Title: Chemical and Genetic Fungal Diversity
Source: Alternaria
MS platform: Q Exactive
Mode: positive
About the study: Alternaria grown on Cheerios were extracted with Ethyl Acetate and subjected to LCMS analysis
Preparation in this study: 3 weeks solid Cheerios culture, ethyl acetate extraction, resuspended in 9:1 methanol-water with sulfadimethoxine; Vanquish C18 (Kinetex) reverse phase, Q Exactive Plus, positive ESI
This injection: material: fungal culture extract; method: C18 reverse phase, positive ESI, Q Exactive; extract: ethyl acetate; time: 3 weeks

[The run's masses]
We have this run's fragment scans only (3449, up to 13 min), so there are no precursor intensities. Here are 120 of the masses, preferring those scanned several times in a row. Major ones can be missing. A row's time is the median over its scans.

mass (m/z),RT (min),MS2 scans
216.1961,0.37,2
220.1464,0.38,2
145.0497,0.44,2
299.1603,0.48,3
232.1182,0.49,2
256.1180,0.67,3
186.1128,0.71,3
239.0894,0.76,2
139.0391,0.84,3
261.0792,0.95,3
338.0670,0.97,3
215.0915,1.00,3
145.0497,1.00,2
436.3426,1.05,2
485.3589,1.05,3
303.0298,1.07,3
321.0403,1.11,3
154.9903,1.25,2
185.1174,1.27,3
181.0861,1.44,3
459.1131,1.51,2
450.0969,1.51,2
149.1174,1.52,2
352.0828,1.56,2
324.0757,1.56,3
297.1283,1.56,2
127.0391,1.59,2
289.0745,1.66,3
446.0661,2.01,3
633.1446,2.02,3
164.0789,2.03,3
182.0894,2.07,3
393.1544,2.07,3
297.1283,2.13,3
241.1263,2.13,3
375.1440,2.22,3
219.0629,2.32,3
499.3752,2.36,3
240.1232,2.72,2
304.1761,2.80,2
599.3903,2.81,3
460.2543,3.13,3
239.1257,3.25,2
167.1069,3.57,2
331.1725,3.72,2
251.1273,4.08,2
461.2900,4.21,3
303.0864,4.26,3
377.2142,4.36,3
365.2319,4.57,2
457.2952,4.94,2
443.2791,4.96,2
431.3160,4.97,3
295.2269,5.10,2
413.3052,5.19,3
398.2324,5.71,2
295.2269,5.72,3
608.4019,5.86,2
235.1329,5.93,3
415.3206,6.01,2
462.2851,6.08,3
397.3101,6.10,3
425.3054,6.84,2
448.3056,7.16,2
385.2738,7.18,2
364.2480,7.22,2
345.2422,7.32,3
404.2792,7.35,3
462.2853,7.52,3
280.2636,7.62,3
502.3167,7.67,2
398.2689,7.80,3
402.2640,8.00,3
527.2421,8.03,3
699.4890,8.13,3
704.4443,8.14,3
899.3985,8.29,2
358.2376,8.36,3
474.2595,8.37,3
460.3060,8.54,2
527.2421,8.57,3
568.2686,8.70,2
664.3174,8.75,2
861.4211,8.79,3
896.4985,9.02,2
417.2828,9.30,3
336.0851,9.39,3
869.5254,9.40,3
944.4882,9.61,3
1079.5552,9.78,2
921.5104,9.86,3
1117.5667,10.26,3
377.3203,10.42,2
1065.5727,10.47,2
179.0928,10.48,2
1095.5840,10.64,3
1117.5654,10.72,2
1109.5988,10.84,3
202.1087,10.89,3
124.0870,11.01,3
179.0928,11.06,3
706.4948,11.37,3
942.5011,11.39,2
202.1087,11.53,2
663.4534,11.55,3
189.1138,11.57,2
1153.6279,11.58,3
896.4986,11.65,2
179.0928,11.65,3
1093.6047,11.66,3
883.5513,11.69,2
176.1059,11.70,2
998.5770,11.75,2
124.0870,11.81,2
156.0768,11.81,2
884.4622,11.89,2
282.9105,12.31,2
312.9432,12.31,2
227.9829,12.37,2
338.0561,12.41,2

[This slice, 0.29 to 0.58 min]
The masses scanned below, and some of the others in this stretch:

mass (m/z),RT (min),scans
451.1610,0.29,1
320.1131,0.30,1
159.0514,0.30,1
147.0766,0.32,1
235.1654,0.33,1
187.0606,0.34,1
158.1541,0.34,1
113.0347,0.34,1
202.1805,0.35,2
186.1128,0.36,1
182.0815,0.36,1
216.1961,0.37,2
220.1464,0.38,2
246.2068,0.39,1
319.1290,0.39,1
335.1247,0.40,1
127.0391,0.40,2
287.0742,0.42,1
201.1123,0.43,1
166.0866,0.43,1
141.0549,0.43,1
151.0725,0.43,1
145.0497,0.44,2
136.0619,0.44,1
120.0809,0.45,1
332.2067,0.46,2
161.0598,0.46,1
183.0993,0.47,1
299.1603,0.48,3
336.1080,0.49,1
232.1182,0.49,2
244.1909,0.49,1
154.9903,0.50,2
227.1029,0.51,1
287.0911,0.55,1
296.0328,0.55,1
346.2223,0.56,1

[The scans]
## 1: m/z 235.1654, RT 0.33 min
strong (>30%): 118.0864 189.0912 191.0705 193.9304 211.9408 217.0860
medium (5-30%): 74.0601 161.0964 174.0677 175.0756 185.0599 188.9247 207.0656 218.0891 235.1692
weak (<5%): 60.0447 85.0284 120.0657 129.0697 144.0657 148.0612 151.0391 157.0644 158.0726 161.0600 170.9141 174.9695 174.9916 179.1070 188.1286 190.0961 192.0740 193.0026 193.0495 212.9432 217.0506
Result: Best ion formula, uncertain: C10H23N2O4+. The call may need more than this one scan. Some main peaks are unassigned, so the spectrum may be mixed.

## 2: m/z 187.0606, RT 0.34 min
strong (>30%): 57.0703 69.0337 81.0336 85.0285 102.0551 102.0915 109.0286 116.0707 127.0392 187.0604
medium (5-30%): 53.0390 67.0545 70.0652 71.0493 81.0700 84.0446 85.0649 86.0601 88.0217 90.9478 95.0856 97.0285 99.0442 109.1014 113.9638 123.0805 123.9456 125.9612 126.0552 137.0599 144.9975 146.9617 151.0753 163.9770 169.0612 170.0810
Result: Neutral losses: C2H4O2 to 127.0392. Low-mass fragments fit 137.0599 C8H9O2+, 127.0392 C6H7O3+, 126.0552 C6H8NO2+, 109.0286 C6H5O2+, 99.0442 C5H7O2+, 97.0285 C5H5O2+, 85.0649 C5H9O+, 85.0285 C4H5O2+, 84.0446 C4H6NO+, 81.0700 C6H9+, 81.0336 C5H5O+, 71.0493 C4H7O+, 69.0337 C4H5O+, 67.0545 C5H7+, 57.0703 C4H9+, 53.0390 C4H5+. Formula: undetermined. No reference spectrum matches.

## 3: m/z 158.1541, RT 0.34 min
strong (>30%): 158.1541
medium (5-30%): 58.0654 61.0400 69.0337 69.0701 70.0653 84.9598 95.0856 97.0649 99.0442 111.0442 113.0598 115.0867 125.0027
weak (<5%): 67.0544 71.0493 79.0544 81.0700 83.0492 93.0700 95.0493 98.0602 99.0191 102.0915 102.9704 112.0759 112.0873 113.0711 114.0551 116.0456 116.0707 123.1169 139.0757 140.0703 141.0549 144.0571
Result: Composition C9H20NO+; not identified further.

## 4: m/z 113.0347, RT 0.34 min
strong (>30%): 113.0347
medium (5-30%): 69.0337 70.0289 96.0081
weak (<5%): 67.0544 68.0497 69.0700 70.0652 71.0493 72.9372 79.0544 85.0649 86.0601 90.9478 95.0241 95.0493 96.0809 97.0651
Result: Likely Uracil, O=c1cc[nH]c(=O)[nH]1 (C4H4N2O2, [M+H]+). Likely class: Diazines.
Peak formulas, by exact mass:
- 70.0289 C3H4NO+ (loss of HNCO)
- 95.0241 C4H3N2O+ (loss of H2O)
- 96.0081 C4H2NO2+ (loss of NH3)
- 113.0347 precursor
Chance of each structure for C4H4N2O2 [M+H]+:
- Uracil, O=c1cc[nH]c(=O)[nH]1, p=0.78
- not listed, p=0.22

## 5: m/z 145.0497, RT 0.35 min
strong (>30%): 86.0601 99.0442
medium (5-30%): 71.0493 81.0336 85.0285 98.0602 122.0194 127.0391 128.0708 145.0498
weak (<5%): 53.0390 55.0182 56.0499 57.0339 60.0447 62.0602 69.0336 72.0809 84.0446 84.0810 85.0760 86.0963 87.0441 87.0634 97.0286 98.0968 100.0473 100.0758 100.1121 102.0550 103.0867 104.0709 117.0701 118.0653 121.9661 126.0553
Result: Composition C6H9O4+; not identified further. Some main peaks are unassigned, so the spectrum may be mixed.

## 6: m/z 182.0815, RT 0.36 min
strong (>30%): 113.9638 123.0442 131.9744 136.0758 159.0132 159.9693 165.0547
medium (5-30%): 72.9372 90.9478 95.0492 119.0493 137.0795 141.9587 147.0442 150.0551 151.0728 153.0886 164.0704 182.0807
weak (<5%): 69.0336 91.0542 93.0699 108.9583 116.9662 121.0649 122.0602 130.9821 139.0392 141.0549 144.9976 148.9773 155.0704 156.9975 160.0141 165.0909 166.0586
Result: [M+H]+ of C9H11NO3: Tyrosine, NC(Cc1ccc(O)cc1)C(=O)O. Some main peaks are unassigned, so the spectrum may be mixed.

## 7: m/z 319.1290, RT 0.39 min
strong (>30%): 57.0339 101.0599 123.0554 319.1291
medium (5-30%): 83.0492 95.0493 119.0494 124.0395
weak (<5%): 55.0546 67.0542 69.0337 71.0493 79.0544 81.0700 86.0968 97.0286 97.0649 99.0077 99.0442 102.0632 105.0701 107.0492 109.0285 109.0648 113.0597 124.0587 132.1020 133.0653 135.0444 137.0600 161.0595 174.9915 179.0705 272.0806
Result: Best ion formula, uncertain: C16H19N2O5+. Another ion of the same compound would help confirm this.
Peak formulas, by exact mass:
- 55.0546 C4H7+
- 57.0339 C3H5O+
- 81.0700 C6H9+
- 83.0492 C5H7O+
- 95.0493 C6H7O+
- 99.0442 C5H7O2+
- 101.0599 C5H9O2+
- 119.0494 C8H7O+
- 123.0554 C6H7N2O+
- 124.0395 C6H6NO2+
- 179.0705 C10H11O3+
- 319.1291 precursor

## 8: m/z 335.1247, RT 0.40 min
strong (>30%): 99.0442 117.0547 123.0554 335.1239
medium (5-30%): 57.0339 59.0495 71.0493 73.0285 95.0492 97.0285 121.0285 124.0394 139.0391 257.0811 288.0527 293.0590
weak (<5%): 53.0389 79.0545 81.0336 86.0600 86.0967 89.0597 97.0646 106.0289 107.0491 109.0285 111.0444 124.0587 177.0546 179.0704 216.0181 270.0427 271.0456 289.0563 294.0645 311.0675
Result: Low-mass fragments fit 139.0391 C7H7O3+, 124.0394 C6H6NO2+, 123.0554 C6H7N2O+, 117.0547 C5H9O3+, 99.0442 C5H7O2+, 97.0285 C5H5O2+, 95.0492 C6H7O+, 73.0285 C3H5O2+, 71.0493 C4H7O+, 59.0495 C3H7O+, 57.0339 C3H5O+. Ranked ion formulas (unconfirmed): C16H19N2O6+, score 0.15. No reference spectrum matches.

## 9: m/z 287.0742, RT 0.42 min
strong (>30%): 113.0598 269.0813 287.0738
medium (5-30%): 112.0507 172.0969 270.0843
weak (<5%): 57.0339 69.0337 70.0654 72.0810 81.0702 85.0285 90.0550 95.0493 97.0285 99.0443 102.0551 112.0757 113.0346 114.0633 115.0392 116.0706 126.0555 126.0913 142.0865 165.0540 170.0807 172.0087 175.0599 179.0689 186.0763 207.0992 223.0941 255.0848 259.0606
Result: Best ion formula, uncertain: C10H16NaO8+. Another ion of the same compound would help confirm this.

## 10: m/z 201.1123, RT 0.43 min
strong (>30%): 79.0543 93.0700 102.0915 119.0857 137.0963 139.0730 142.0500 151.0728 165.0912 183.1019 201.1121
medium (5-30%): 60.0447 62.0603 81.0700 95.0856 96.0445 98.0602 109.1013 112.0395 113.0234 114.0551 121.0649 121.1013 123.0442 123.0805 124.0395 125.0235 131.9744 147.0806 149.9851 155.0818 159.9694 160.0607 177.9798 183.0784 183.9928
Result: C10H17O4+; most likely C10H16O4 as [M+H]+. No structure assigned.

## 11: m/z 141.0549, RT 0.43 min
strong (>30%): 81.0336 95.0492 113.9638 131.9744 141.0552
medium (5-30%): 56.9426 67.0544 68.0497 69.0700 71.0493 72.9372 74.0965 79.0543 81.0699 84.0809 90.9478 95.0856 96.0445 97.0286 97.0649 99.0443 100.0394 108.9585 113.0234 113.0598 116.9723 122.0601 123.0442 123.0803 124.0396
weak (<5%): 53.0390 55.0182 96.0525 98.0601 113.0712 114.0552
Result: C7H9O3+; most likely C7H8O3 as [M+H]+. No structure assigned.
Peak formulas, by exact mass:
- 53.0390 C4H5+ (loss of C3H4O3)
- 55.0182 C3H3O+ (loss of C4H6O2)
- 67.0544 C5H7+ (loss of C2H2O3)
- 69.0700 C5H9+ (loss of C2O3)
- 71.0493 C4H7O+ (loss of C3H2O2)
- 79.0543 C6H7+ (loss of CH2O3)
- 81.0336 C5H5O+ (loss of C2H4O2)
- 95.0492 C6H7O+ (loss of CH2O2)
- 97.0286 C5H5O2+ (loss of C2H4O)
- 97.0649 C6H9O+ (loss of CO2)
- 99.0443 C5H7O2+ (loss of C2H2O)
- 113.0234 C5H5O3+ (loss of C2H4)
- 113.0598 C6H9O2+ (loss of CO)
- 123.0442 C7H7O2+ (loss of H2O)
- 141.0552 precursor

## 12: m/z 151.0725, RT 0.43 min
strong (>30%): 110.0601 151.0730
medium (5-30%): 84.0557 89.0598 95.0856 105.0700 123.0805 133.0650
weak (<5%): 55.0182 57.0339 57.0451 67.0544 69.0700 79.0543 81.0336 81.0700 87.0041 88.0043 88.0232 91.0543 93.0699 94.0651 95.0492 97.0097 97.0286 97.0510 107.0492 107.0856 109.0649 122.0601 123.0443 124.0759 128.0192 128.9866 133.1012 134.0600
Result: Best ion formula, uncertain: C7H12NaO2+. Another ion of the same compound would help confirm this.

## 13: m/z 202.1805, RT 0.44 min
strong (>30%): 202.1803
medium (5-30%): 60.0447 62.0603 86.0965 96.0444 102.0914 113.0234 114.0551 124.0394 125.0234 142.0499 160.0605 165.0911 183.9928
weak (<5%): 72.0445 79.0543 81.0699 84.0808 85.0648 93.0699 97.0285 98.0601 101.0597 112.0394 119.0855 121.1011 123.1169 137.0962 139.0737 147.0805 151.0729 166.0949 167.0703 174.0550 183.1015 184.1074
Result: Best ion formula, uncertain: C11H24NO2+.

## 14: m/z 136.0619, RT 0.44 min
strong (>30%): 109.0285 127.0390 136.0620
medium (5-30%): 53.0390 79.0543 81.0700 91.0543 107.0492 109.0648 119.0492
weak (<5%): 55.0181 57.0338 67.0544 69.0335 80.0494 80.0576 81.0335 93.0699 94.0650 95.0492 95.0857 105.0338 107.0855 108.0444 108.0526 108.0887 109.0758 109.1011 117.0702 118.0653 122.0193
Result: Best ion formula, uncertain: C5H6N5+.

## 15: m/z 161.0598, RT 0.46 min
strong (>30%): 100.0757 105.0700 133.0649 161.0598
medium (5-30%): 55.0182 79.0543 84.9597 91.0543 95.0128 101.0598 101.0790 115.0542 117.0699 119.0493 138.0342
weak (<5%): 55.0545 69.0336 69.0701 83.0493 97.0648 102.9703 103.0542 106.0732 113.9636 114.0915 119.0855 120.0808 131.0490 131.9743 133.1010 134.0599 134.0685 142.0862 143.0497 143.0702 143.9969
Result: Best ion formula, uncertain: C10H9O2+.
Peak formulas, by exact mass:
- 55.0182 C3H3O+
- 69.0336 C4H5O+ (loss of C6H4O)
- 79.0543 C6H7+ (loss of C4H2O2)
- 91.0543 C7H7+ (loss of C3H2O2)
- 95.0128 C5H3O2+ (loss of C5H6)
- 103.0542 C8H7+ (loss of C2H2O2)
- 105.0700 C8H9+ (loss of C2O2)
- 115.0542 C9H7+ (loss of CH2O2)
- 117.0699 C9H9+ (loss of CO2)
- 119.0493 C8H7O+ (loss of C2H2O)
- 133.0649 C9H9O+ (loss of CO)
- 143.0497 C10H7O+ (loss of H2O)
- 161.0598 precursor

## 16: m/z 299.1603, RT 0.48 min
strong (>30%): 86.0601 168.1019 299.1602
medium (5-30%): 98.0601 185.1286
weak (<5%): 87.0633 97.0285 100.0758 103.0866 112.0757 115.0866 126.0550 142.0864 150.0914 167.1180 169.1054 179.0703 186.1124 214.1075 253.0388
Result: Best ion formula, uncertain: C14H23N2O5+.
Peak formulas, by exact mass:
- 86.0601 C4H8NO+
- 98.0601 C5H8NO+
- 126.0550 C6H8NO2+
- 168.1019 C9H14NO2+
- 185.1286 C9H17N2O2+
- 299.1602 precursor

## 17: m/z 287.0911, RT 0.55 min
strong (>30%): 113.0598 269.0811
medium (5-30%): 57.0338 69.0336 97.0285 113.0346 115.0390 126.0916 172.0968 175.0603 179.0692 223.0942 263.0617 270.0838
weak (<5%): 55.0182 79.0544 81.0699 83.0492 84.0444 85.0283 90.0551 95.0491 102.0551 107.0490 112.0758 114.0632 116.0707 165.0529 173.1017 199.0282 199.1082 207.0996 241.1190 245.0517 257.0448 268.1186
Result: Best ion formula, uncertain: C16H15O5+.
Peak formulas, by exact mass:
- 57.0338 C3H5O+
- 69.0336 C4H5O+
- 97.0285 C5H5O2+
- 113.0598 C6H9O2+
- 115.0390 C5H7O3+
- 269.0811 C16H13O4+ (loss of H2O)

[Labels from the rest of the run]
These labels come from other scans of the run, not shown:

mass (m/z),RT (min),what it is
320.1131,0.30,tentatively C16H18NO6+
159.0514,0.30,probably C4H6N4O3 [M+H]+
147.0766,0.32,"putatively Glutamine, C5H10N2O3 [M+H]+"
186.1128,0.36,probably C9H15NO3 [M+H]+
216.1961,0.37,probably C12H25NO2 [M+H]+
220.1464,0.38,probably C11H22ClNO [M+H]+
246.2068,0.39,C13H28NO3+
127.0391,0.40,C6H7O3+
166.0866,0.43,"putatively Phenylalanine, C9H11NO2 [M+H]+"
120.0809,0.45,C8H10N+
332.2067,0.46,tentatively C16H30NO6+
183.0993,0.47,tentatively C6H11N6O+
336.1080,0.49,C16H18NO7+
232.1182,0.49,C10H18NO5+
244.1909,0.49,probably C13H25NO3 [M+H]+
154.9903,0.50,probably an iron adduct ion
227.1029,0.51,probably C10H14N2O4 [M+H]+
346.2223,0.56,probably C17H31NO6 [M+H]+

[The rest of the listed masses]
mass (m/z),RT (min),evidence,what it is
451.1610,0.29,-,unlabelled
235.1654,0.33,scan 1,tentatively C10H23N2O4+ (the spectrum may be mixed)
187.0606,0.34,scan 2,unlabelled
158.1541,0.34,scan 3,probably C9H20NO+
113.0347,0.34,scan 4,"likely Uracil, C4H4N2O2 [M+H]+"
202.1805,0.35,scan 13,tentatively C11H24NO2+
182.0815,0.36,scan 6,"likely Tyrosine, C9H11NO3 [M+H]+ (the spectrum may be mixed)"
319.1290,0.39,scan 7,tentatively C16H19N2O5+
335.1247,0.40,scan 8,unlabelled
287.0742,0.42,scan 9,tentatively C10H16NaO8+
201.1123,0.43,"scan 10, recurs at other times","probably C10H16O4 [M+H]+ (perhaps background, or a peak's tail)"
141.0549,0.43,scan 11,probably C7H8O3 [M+H]+
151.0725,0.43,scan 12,tentatively C7H12NaO2+
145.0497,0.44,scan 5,probably C6H9O4+ (the spectrum may be mixed)
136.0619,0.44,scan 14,tentatively C5H6N5+
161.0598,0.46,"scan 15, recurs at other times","tentatively C10H9O2+ (perhaps background, or a peak's tail)"
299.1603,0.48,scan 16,tentatively C14H23N2O5+
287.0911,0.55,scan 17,tentatively C16H15O5+
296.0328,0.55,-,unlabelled